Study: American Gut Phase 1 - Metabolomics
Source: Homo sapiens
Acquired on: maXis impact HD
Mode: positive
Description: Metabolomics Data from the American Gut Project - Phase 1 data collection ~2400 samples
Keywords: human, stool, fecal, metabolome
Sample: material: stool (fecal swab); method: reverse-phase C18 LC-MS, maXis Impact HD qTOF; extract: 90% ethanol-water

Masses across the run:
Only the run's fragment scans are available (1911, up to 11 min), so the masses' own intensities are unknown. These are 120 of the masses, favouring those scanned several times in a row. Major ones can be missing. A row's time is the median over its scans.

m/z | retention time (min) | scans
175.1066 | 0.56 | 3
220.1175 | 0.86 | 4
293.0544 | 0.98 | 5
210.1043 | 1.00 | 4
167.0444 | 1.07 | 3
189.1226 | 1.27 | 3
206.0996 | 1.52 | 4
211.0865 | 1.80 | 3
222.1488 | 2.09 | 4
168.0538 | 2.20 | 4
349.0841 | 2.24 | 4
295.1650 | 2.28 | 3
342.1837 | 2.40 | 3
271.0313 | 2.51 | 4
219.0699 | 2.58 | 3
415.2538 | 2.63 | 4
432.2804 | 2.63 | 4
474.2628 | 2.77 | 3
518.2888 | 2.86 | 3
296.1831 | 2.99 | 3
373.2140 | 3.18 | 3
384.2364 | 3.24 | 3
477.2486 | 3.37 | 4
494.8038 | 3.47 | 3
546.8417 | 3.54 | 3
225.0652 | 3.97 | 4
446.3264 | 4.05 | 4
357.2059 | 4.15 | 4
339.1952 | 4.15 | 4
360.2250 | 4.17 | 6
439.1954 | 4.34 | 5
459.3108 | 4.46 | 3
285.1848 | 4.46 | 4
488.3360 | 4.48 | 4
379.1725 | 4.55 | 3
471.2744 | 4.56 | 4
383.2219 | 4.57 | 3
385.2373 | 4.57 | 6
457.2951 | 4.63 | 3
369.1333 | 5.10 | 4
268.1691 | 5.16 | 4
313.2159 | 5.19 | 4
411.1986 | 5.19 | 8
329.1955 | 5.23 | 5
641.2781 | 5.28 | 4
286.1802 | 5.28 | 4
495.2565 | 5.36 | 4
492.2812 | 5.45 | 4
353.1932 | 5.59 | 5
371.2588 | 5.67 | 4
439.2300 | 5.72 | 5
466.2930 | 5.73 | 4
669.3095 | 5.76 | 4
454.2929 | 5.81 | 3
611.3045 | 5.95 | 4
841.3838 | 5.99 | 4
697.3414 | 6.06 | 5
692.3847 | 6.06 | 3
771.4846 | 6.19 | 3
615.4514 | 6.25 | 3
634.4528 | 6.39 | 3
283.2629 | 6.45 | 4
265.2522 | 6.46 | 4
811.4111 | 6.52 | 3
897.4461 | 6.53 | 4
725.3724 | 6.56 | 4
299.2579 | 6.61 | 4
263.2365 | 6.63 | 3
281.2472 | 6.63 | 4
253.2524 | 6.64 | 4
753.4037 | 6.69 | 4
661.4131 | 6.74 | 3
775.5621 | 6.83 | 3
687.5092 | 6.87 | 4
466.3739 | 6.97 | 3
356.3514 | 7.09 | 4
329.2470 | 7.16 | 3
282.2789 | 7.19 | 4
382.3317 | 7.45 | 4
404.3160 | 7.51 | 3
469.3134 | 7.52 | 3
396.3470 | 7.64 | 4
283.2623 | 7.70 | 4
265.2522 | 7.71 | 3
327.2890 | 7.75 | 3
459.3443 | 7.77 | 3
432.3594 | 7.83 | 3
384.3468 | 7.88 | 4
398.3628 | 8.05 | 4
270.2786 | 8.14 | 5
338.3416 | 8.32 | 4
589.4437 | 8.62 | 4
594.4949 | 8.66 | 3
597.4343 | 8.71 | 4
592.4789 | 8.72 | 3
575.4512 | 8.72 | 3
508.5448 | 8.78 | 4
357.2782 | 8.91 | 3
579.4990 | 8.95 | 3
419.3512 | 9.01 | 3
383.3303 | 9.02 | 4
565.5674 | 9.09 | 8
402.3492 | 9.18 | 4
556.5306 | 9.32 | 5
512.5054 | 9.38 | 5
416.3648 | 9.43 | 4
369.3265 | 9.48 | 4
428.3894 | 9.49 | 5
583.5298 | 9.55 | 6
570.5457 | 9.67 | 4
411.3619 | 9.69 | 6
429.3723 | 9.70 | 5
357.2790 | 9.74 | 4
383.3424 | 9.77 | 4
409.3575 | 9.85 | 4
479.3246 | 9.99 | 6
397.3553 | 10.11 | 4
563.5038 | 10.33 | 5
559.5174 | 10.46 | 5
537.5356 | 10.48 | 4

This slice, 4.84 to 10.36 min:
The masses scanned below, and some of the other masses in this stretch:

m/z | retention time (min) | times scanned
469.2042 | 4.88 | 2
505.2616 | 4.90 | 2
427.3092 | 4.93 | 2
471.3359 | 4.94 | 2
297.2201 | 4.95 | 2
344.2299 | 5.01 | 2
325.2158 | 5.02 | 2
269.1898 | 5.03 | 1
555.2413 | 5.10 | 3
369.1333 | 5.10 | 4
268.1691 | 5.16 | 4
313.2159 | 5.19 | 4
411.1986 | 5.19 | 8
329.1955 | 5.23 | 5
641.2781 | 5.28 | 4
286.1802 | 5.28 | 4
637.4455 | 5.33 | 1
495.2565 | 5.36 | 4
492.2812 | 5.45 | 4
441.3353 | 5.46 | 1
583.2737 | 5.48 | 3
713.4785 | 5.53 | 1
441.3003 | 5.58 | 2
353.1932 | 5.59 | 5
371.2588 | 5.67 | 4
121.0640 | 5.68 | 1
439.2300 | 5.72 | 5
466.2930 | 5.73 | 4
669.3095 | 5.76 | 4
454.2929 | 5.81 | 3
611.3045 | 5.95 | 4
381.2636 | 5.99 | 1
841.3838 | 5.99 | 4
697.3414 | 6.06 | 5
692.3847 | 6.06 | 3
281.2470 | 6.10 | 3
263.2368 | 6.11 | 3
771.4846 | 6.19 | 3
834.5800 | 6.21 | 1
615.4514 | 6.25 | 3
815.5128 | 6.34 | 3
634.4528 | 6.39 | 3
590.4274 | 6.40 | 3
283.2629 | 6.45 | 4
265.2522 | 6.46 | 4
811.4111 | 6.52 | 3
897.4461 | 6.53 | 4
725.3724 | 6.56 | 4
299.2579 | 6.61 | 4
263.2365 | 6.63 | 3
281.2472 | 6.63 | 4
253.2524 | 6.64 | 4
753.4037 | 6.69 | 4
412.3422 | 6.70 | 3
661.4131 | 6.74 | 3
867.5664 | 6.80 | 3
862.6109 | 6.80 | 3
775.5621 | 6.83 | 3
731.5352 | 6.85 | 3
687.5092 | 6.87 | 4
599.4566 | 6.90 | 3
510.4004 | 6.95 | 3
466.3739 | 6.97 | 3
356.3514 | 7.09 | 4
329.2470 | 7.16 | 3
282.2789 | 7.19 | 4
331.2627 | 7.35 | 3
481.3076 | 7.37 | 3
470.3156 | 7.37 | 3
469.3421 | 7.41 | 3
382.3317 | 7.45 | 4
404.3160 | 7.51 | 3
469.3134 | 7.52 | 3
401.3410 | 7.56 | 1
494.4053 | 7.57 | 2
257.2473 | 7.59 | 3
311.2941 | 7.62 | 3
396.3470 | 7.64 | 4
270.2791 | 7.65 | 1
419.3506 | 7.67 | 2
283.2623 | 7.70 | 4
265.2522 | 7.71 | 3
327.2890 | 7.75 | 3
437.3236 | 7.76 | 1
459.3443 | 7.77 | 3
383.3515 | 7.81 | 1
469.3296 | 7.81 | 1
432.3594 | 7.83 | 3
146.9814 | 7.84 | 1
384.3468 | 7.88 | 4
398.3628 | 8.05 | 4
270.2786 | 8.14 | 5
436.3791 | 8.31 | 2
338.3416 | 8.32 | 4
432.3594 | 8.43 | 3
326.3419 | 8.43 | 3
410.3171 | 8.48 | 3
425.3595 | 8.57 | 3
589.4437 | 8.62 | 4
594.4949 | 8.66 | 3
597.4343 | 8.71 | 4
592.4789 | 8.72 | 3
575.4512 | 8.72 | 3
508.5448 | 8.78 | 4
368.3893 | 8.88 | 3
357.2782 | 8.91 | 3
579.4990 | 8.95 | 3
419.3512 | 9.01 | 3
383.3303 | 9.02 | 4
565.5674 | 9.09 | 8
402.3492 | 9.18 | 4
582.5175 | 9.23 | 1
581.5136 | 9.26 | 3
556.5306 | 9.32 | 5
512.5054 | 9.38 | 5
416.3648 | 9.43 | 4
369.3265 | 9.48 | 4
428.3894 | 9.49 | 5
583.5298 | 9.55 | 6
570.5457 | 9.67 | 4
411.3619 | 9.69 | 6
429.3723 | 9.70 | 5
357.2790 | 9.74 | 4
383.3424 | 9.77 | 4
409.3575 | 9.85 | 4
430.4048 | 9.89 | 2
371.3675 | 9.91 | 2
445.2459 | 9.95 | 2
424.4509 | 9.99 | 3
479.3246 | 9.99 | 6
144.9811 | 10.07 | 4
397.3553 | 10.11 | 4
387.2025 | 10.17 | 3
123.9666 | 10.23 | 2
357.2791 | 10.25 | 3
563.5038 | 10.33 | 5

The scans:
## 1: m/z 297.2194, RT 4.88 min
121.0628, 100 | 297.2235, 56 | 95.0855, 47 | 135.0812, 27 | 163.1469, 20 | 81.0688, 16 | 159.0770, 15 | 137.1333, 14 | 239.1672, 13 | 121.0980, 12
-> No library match. No confident formula. Low-mass fragments fit 163.1469 C12H19+, 95.0855 C7H11+, 81.0688 C6H9+.

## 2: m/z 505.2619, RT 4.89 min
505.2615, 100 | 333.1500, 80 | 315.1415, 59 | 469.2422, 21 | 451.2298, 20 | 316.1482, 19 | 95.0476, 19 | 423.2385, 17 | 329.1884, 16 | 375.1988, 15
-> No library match. No confident formula. Precursor loses 3 H2O to 451.2298.

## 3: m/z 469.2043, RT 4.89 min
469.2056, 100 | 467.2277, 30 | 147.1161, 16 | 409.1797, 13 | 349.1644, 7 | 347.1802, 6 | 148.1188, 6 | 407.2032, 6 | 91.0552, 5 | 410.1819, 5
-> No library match. No confident formula. Low-mass fragments fit 147.1161 C11H15+.

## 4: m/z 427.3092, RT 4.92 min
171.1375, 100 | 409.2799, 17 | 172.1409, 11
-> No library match. Candidate ion formulas, none certain: C22H43N4O2S+ 0.22. Low-mass fragments fit 171.1375 C10H19O2+.

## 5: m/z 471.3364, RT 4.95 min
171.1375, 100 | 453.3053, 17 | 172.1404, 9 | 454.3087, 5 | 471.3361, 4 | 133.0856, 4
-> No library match. Candidate ion formulas, none certain: C24H47N4O3S+ 0.08. Low-mass fragments fit 171.1375 C10H19O2+.

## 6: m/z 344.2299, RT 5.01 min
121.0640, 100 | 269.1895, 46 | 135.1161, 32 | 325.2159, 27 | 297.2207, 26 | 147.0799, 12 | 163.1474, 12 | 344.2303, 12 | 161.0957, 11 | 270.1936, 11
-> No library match. No confident formula. Low-mass fragments fit 163.1474 C12H19+, 135.1161 C10H15+, 121.0640 C8H9O+.

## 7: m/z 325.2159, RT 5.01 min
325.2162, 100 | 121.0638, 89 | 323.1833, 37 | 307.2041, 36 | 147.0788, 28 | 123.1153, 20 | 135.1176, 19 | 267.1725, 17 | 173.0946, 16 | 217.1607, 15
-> Ion formula C22H29O2+; adduct and structure open. This scan alone may not settle the call.
Structure candidates for C22H28O2 [M+H]+, most likely first: CCCC1=CC2C(CCC3(C)C(=O)CCC23)C2(C)C=CC(=O)C=C12: 7%; CCC=C1CC2C(CCC3(C)C(=O)CCC23)C2(C)C=CC(=O)C=C12: 4%; CC=C1CC2C3CCC(=O)C3(C)CCC2C2(C)C(C)=CC(=O)C=C12: 3%; C=C1CC2C(CCC3(C)C(=O)CCC23)C2(C)C=CC(=O)C(CC)=C12: 3%; not listed: 83%
Peak formulas, by exact mass: 325.2162: C22H29O2+ (precursor); 307.2041: C22H27O+; 267.1725: C19H23O+; 173.0946: C12H13O+; 147.0788: C10H11O+; 123.1153: C9H15+; 121.0638: C8H9O+

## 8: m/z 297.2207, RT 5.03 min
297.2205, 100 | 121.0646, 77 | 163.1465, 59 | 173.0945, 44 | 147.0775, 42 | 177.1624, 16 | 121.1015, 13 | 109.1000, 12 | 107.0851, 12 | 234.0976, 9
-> Ion formula C21H29O+; adduct and structure open. Class: Steroids and steroid derivatives.
Structure candidates, most likely first: CCC1(O)CCC2C3CCC4=CC(=O)C=CC4(C)C3CCC21C as [M+H-H2O]+: 11%; CC=C1CCC2C3CCC4=CC(=O)C=CC4(C)C3CCC12C as [M+H]+: 7%; 17beta-Hydroxy-7alpha,17-dimethylandrosta-1,4-dien-3-one, CC1CC2=CC(=O)C=CC2(C)C2CCC3(C)C(CCC3(C)O)C12 as [M+H-H2O]+: 5%; not listed: 77%
Peak formulas, by exact mass: 297.2205: C21H29O+ (precursor); 177.1624: C13H21+; 173.0945: C12H13O+; 163.1465: C12H19+; 121.0646: C8H9O+; 109.1000: C8H13+; 107.0851: C8H11+

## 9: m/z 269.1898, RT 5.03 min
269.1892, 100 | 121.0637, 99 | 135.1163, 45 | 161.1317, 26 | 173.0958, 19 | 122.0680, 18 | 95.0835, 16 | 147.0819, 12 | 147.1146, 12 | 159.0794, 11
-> Ion formula C19H25O+; adduct and structure open. Class: Steroids and steroid derivatives.
Structure candidates, most likely first: CC12CCC=C1C1CCC3=CC(=O)C=CC3(C)C1CC2 as [M+H]+ (in silico): 9%; Boldenone, CC12C=CC(=O)C=C1CCC1C2CCC2(C)C(O)CCC12 as [M+H-H2O]+: 9%; CC12C=CC(=O)C=C1CCC1C2CCC23CC2CCC13 as [M+H]+ (in silico): 3%; not listed: 79%
Peak formulas, by exact mass: 269.1892: C19H25O+ (precursor); 173.0958: C12H13O+; 161.1317: C12H17+; 159.0794: C11H11O+; 135.1163: C10H15+; 121.0637: C8H9O+

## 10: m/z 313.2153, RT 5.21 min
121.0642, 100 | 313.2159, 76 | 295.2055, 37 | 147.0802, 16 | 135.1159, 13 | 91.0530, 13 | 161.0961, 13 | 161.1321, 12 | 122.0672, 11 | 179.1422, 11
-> Ion C21H29O2+, likely [M+H]+ of C21H28O2; structure open.
Structure candidates for C21H28O2 [M+H]+, most likely first: Delta(1)-progesterone, CC(=O)C1CCC2C3CCC4=CC(=O)C=CC4(C)C3CCC12C: 48%; CCCC12CCC3C(CCC4=CC(=O)C=CC43C)C1CCC2=O: 5%; 18-hydroxypregna-1,4,20-trien-3-one, C=CC1CCC2C3CCC4=CC(=O)C=CC4(C)C3CCC12CO: 5%; not listed: 42%
Peak formulas, by exact mass: 313.2159: C21H29O2+ (precursor); 179.1422: C12H19O+; 161.1321: C12H17+; 161.0961: C11H13O+; 147.0802: C10H11O+; 135.1159: C10H15+; 121.0642: C8H9O+; 91.0530: C7H7+

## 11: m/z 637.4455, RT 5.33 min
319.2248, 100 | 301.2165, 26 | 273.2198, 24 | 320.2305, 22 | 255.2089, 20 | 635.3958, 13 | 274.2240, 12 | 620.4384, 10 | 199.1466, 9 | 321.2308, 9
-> Ion formula C40H61O6+; adduct and structure open.
Peak formulas, by exact mass: 319.2248: C20H31O3+; 273.2198: C19H29O+; 255.2089: C19H27+; 199.1466: C15H19+

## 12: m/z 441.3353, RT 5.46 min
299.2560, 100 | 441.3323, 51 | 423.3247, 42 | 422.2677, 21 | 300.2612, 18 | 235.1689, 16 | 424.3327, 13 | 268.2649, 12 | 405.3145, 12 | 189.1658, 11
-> Ion formula C29H45O3+; adduct and structure open.
Peak formulas, by exact mass: 441.3323: C29H45O3+ (precursor); 424.3327: C29H44O2+•; 423.3247: C29H43O2+; 405.3145: C29H41O+; 299.2560: C18H35O3+; 235.1689: C15H23O2+

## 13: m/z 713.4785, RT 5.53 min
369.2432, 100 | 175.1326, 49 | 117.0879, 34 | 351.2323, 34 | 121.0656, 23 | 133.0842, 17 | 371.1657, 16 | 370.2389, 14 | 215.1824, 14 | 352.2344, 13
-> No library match. No confident formula.

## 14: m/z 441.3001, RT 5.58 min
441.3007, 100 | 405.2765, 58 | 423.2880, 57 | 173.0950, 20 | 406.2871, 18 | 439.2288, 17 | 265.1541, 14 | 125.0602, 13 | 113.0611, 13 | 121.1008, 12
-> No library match. No confident formula. Precursor loses H2O to 423.2880, 2 H2O to 405.2765. Low-mass fragments fit 121.1008 C9H13+.

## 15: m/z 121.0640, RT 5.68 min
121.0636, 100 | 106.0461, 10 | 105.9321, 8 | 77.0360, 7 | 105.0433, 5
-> Ion formula probably C8H9O+. Possibly formed in the source.

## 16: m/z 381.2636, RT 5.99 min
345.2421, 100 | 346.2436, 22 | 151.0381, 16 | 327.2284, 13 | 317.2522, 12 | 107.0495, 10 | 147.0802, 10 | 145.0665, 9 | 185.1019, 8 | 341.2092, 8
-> Ion formula probably C22H37O5+. This spectrum alone may not be enough to confirm it.
Peak formulas, by exact mass: 345.2421: C22H33O3+; 327.2284: C22H31O2+; 151.0381: C8H7O3+; 147.0802: C10H11O+; 107.0495: C7H7O+

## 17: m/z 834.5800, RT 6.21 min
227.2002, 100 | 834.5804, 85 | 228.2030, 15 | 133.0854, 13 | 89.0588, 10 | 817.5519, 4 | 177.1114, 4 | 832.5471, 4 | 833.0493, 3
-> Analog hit: *OCC(COP(=O)(O)OCC(CO)O*)O* with * = 3 chains, 42:2 in total | [M+NH4]+ | delta -56.0626 | -C4H8. Ion C44H85NO11P+, neutral C44H81O11P. The link is tentative.
Peak formulas, by exact mass: 834.5804: C44H85NO11P+ (precursor); 227.2002: C14H27O2+

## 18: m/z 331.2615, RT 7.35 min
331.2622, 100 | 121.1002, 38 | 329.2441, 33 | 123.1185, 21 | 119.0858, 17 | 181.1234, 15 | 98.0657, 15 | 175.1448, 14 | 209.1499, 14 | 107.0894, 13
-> Ion formula probably C22H35O2+.

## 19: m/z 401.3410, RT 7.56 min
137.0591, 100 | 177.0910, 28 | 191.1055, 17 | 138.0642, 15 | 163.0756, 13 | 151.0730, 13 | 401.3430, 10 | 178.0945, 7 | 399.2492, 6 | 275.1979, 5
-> Ion C27H45O2+, likely [M+H]+ of C27H44O2; structure open. This scan alone may not settle the call.
Structure candidates for C27H44O2 [M+H]+, most likely first: 2,8-dimethyl-2-(4,8,12-trimethyltridecyl)chromen-6-ol, Cc1cc(O)cc2c1OC(C)(CCCC(C)CCCC(C)CCCC(C)C)C=C2: 13%; CC(=CCCC1(C)CCc2cc(O)cc(C)c2O1)CCCC(C)CCCC(C)C: 7%; CC(=CCCC(C)CCCC1(C)CCc2cc(O)cc(C)c2O1)CCCC(C)C: 6%; CC(C)=CCCC(C)CCCC(C)CCCC1(C)CCc2cc(O)cc(C)c2O1: 5%; not listed: 69%
Peak formulas, by exact mass: 401.3430: C27H45O2+ (precursor); 275.1979: C18H27O2+; 191.1055: C12H15O2+; 177.0910: C11H13O2+; 137.0591: C8H9O2+

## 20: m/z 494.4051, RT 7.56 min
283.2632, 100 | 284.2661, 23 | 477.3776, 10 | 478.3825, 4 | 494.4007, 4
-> Ion formula C26H56NO7+; adduct and structure open. Some main peaks are unassigned, so the spectrum may be mixed.

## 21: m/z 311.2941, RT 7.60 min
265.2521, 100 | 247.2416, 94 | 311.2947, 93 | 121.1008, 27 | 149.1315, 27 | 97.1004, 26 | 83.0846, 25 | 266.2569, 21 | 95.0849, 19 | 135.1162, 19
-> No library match. Candidate ion formulas, none certain: C20H39O2+ 0.81. The first would be C20H38O2 as [M+H]+. Assuming C20H39O2+: assigned product ions: 265.2521 C18H33O+, 247.2416 C18H31+, 149.1315 C11H17+, 135.1162 C10H15+, 121.1008 C9H13+, 97.1004 C7H13+, 95.0849 C7H11+, 83.0846 C6H11+. Precursor loses C2H6O to 265.2521.

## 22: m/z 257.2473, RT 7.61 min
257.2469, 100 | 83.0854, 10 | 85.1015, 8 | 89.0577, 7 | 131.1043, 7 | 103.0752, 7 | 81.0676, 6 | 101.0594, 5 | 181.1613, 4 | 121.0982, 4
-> Ion formula C16H33O2+; adduct and structure open.

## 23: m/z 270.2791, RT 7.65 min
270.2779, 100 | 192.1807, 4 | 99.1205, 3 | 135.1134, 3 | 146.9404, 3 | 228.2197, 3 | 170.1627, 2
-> Ion formula C17H36NO+; adduct and structure open. This scan alone may not settle the call.

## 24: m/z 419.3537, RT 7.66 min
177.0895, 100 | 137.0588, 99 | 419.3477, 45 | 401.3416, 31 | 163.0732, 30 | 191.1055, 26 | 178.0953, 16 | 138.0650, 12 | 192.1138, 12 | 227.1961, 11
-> Ion C27H47O3+, likely [M+H]+ of C27H46O3; structure open. This scan alone may not settle the call.
Structure candidates for C27H46O3 [M+H]+, most likely first: Cc1cc(O)cc2c1OC(C)(CCCC(C)CCCC(C)CCCC(C)CO)CC2: 35%; not listed: 65%
Peak formulas, by exact mass: 419.3477: C27H47O3+ (precursor); 192.1138: C12H16O2+•; 191.1055: C12H15O2+; 177.0895: C11H13O2+; 137.0588: C8H9O2+

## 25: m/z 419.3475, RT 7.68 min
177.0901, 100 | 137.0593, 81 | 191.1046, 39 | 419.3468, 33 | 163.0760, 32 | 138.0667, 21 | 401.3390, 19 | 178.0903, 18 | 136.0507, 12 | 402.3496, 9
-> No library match. No confident formula. Low-mass fragments fit 137.0593 C8H9O2+.

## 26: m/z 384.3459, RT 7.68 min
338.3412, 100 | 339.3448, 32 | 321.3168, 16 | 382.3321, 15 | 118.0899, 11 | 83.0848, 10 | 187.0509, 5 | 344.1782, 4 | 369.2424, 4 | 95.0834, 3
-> Ion C23H46NO3+, likely [M+H]+ of C23H45NO3; structure open.
Peak formulas, by exact mass: 338.3412: C22H44NO+; 83.0848: C6H11+

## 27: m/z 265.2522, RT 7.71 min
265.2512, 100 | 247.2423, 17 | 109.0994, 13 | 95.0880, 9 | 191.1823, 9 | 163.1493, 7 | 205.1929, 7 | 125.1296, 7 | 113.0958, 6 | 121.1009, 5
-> Ion formula C18H33O+; adduct and structure open.

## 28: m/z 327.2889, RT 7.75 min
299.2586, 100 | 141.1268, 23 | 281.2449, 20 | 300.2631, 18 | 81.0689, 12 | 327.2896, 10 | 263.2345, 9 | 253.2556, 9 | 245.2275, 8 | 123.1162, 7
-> Ion C20H39O3+, likely [M+H]+ of C20H38O3; structure open.

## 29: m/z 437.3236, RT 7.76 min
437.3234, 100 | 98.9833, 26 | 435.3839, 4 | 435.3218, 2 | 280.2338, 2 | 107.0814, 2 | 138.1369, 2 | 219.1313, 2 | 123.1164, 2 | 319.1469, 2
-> Ion formula probably C24H46NaO5+. This ion alone may not settle the call.
Peak formulas, by exact mass: 437.3234: C24H46NaO5+ (precursor); 123.1164: C9H15+

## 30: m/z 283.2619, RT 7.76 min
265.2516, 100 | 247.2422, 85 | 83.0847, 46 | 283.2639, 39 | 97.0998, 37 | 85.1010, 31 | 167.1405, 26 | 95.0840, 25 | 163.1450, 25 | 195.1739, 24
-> Ion formula C18H35O2+; adduct and structure open. This scan alone may not settle the call.
Peak formulas, by exact mass: 283.2639: C18H35O2+ (precursor); 265.2516: C18H33O+; 195.1739: C13H23O+; 97.0998: C7H13+; 95.0840: C7H11+; 85.1010: C6H13+; 83.0847: C6H11+

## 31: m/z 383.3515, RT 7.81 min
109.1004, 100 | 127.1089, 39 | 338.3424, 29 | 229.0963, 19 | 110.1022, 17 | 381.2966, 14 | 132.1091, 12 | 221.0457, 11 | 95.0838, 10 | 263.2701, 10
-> Ion formula C24H47O3+; adduct and structure open. Some main peaks are unassigned, so the spectrum may be mixed.

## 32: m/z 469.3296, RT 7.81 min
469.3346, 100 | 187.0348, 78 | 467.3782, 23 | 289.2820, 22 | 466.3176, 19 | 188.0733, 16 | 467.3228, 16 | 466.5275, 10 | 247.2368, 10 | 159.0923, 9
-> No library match. No confident formula.

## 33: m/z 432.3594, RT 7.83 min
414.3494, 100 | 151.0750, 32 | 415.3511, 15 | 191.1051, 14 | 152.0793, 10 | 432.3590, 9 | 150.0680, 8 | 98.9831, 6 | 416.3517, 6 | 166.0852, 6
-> Ion formula probably C26H46N3O2+. This scan alone may not settle the call.

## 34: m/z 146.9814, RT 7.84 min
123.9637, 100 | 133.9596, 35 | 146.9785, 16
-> Likely inorganic or metal-containing ion.

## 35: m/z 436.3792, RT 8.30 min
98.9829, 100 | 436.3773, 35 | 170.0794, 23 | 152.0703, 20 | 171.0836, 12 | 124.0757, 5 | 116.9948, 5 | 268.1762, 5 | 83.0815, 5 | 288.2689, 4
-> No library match. No confident formula. Low-mass fragments fit 152.0703 C8H10NO2+, 124.0757 C7H10NO+.

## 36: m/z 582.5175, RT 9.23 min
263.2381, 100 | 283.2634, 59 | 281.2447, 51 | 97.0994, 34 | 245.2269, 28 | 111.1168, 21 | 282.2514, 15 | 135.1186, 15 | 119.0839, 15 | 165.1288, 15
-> Ion formula probably C36H69O5+. The selected precursor is its M+1 isotope peak.

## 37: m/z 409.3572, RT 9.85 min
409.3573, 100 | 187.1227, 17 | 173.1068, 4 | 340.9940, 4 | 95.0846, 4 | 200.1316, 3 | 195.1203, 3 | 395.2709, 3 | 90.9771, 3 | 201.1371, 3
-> Ion formula probably C28H45N2+.

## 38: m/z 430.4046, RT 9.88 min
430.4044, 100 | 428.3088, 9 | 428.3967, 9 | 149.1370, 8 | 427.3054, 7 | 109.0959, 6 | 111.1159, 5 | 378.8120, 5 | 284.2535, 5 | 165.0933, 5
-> Ion formula probably C29H52NO+. This scan alone may not settle the call.

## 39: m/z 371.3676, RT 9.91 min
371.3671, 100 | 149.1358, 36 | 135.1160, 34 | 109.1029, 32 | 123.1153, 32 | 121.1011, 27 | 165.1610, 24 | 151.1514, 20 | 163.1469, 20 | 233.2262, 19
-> Ion formula C27H47+; adduct and structure open. This scan alone may not settle the call.

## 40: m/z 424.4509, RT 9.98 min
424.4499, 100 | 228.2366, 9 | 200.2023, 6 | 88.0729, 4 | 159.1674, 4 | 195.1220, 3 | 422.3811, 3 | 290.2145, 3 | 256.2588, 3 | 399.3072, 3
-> Ion formula probably C28H58NO+. This scan alone may not settle the call.

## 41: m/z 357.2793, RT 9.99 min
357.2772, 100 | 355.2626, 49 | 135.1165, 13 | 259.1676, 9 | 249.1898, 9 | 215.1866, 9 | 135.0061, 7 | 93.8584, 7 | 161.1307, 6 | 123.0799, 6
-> Ion formula C24H37O2+; adduct and structure open. This scan alone may not settle the call.

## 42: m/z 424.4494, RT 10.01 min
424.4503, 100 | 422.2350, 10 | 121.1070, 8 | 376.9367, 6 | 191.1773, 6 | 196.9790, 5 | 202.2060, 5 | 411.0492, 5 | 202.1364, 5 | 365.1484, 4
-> Ion formula probably C28H58NO+. This scan alone may not settle the call.

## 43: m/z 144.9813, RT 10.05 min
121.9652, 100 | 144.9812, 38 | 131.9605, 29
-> Likely inorganic or metal-containing ion.

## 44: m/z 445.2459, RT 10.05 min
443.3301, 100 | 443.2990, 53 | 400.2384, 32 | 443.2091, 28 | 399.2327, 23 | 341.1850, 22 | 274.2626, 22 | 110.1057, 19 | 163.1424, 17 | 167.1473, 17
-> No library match. No confident formula. Low-mass fragments fit 163.1424 C7H19N2O2+.

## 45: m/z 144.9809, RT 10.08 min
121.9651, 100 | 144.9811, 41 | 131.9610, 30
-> Likely inorganic or metal-containing ion.

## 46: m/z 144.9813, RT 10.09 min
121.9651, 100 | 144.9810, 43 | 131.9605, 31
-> Likely inorganic or metal-containing ion.

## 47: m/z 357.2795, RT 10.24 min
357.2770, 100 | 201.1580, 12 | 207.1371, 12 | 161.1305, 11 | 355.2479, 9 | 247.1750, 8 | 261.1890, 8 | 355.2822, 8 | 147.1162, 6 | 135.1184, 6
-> Ion formula C24H37O2+; adduct and structure open. This scan alone may not settle the call.

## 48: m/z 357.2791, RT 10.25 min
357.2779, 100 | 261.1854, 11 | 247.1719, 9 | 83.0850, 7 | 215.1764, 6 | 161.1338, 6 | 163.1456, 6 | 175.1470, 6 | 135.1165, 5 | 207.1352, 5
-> Ion formula C24H37O2+; adduct and structure open.

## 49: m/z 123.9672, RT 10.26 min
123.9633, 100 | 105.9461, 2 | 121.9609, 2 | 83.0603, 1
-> Likely inorganic or metal-containing ion. This scan alone may not settle the call.

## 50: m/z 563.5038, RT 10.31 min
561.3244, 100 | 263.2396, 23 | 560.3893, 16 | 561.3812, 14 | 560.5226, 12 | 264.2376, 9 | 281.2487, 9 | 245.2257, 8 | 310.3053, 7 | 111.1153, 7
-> Ion formula C36H67O4+; adduct and structure open. This scan alone may not settle the call. Some main peaks are unassigned, so the spectrum may be mixed.

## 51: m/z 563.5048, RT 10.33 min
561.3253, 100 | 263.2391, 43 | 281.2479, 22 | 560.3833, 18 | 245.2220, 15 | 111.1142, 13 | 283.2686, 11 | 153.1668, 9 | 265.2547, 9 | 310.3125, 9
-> Ion formula C36H67O4+; adduct and structure open. This scan alone may not settle the call. Some main peaks are unassigned, so the spectrum may be mixed.

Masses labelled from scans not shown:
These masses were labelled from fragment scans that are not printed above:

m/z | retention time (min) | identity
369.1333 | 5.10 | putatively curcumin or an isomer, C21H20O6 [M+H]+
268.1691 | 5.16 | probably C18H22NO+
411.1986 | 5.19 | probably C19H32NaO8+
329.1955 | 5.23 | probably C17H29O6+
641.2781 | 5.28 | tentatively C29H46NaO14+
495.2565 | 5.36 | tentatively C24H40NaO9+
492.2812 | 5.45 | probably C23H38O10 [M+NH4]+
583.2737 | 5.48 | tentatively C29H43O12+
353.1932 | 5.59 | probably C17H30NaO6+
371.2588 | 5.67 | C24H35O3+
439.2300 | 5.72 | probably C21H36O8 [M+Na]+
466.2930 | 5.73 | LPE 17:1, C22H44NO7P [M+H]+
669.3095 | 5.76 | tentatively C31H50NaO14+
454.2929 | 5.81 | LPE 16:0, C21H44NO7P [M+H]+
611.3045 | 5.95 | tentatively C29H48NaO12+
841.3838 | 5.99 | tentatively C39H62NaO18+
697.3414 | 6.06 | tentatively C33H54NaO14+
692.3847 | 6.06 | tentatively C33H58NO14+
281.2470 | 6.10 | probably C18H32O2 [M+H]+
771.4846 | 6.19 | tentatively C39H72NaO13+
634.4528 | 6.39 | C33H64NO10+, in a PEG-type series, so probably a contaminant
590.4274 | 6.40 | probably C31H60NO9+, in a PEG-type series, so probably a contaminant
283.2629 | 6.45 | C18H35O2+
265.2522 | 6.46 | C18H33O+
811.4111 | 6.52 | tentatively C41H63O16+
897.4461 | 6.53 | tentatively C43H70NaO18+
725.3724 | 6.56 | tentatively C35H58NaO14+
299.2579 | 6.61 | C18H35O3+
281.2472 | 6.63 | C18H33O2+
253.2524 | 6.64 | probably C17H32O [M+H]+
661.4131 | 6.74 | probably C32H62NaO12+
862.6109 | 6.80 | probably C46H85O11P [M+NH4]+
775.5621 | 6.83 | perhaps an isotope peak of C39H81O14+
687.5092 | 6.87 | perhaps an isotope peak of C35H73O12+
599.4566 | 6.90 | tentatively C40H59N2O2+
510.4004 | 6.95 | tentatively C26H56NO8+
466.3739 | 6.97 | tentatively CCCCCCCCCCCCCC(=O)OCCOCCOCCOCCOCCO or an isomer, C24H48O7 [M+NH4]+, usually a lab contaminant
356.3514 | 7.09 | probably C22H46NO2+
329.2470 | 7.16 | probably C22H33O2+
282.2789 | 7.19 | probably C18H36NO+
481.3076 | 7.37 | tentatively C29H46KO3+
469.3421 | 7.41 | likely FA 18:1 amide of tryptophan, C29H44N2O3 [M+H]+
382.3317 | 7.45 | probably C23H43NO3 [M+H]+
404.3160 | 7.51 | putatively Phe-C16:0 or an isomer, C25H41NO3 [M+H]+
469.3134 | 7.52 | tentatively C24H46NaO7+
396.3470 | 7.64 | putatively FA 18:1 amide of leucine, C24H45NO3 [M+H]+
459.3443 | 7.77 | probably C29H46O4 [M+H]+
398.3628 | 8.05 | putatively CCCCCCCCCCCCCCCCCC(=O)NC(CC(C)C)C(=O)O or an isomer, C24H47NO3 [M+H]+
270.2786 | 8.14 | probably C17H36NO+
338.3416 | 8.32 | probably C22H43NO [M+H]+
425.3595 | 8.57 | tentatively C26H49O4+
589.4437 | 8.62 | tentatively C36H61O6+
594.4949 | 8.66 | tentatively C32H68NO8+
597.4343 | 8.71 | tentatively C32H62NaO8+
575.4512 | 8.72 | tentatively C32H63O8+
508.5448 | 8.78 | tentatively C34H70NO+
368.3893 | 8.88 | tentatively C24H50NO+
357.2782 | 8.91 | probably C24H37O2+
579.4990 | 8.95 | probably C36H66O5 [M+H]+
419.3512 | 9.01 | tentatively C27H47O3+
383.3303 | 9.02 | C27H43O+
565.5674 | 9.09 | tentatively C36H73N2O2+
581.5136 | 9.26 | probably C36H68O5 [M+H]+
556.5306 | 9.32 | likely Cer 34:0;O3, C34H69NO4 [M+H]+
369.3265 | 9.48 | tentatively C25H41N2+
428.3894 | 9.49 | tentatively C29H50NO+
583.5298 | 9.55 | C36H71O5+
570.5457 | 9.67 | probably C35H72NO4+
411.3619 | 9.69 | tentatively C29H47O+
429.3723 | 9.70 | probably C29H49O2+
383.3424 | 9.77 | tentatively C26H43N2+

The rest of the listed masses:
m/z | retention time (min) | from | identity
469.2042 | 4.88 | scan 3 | not assigned
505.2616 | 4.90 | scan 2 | not assigned
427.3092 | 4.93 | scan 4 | not assigned
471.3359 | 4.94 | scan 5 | not assigned
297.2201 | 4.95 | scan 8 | C21H29O+
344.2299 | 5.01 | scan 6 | not assigned
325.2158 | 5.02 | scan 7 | probably C22H29O2+
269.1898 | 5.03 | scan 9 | C19H25O+
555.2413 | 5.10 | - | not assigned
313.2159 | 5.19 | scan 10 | probably C21H28O2 [M+H]+
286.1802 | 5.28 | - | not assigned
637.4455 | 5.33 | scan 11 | C40H61O6+
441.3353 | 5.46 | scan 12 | C29H45O3+
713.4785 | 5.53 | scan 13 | not assigned
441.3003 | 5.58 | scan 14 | not assigned
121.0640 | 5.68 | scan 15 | tentatively C8H9O+
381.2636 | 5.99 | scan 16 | tentatively C22H37O5+
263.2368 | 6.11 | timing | probably [M+H-H2O]+ of the molecule that gives 281.2470 (C18H32O2)
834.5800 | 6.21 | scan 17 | probably C44H81O11P [M+NH4]+
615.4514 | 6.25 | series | likely a PEG-type polymer or detergent, in a series with steps of C2H4O
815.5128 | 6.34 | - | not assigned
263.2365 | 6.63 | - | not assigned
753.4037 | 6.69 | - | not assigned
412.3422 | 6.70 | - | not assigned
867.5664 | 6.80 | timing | probably [M+Na]+ of the molecule that gives 862.6109 (C46H85O11P)
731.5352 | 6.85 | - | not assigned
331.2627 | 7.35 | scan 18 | tentatively C22H35O2+
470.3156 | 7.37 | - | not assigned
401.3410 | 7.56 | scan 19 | probably C27H44O2 [M+H]+
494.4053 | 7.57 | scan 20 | probably C26H56NO7+ (the spectrum may be mixed)
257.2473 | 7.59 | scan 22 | probably C16H33O2+
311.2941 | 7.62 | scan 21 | not assigned
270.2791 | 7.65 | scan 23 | probably C17H36NO+
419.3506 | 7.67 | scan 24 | probably C27H46O3 [M+H]+
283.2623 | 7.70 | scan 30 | probably C18H35O2+
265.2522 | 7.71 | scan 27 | probably C18H33O+
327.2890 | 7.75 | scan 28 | probably C20H38O3 [M+H]+
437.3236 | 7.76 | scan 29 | tentatively C24H46NaO5+
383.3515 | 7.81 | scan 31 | probably C24H47O3+ (the spectrum may be mixed)
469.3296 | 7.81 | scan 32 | not assigned
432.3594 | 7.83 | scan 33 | tentatively C26H46N3O2+
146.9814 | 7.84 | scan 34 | probably an inorganic or metal-containing ion
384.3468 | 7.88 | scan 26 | probably C23H45NO3 [M+H]+
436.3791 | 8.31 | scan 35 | not assigned
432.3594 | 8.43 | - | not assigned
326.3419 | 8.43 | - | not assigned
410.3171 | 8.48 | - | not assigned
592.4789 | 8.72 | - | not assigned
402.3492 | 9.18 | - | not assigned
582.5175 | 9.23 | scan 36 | perhaps an isotope peak of C36H69O5+
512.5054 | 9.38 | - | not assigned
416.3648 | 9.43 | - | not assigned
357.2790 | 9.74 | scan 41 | probably C24H37O2+
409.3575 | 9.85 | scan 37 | tentatively C28H45N2+
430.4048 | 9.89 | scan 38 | tentatively C29H52NO+
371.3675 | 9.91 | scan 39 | probably C27H47+
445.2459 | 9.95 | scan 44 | not assigned
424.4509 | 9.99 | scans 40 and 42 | tentatively C28H58NO+
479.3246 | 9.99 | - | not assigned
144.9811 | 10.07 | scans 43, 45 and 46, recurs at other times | probably an inorganic or metal-containing ion (perhaps background, or a peak's tail)
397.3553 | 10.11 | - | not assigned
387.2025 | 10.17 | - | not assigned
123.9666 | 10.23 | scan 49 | probably an inorganic or metal-containing ion
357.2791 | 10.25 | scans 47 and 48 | probably C24H37O2+
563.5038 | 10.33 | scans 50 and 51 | probably C36H67O4+ (the spectrum may be mixed)

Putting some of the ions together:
- At 6.10 min, 2 masses probably come from one molecule, C18H32O2: 281.2470 [M+H]+ and 263.2368 [M+H-H2O]+.
- At 6.80 min, 2 masses probably come from one molecule, C46H85O11P: 862.6109 [M+NH4]+ and 867.5664 [M+Na]+.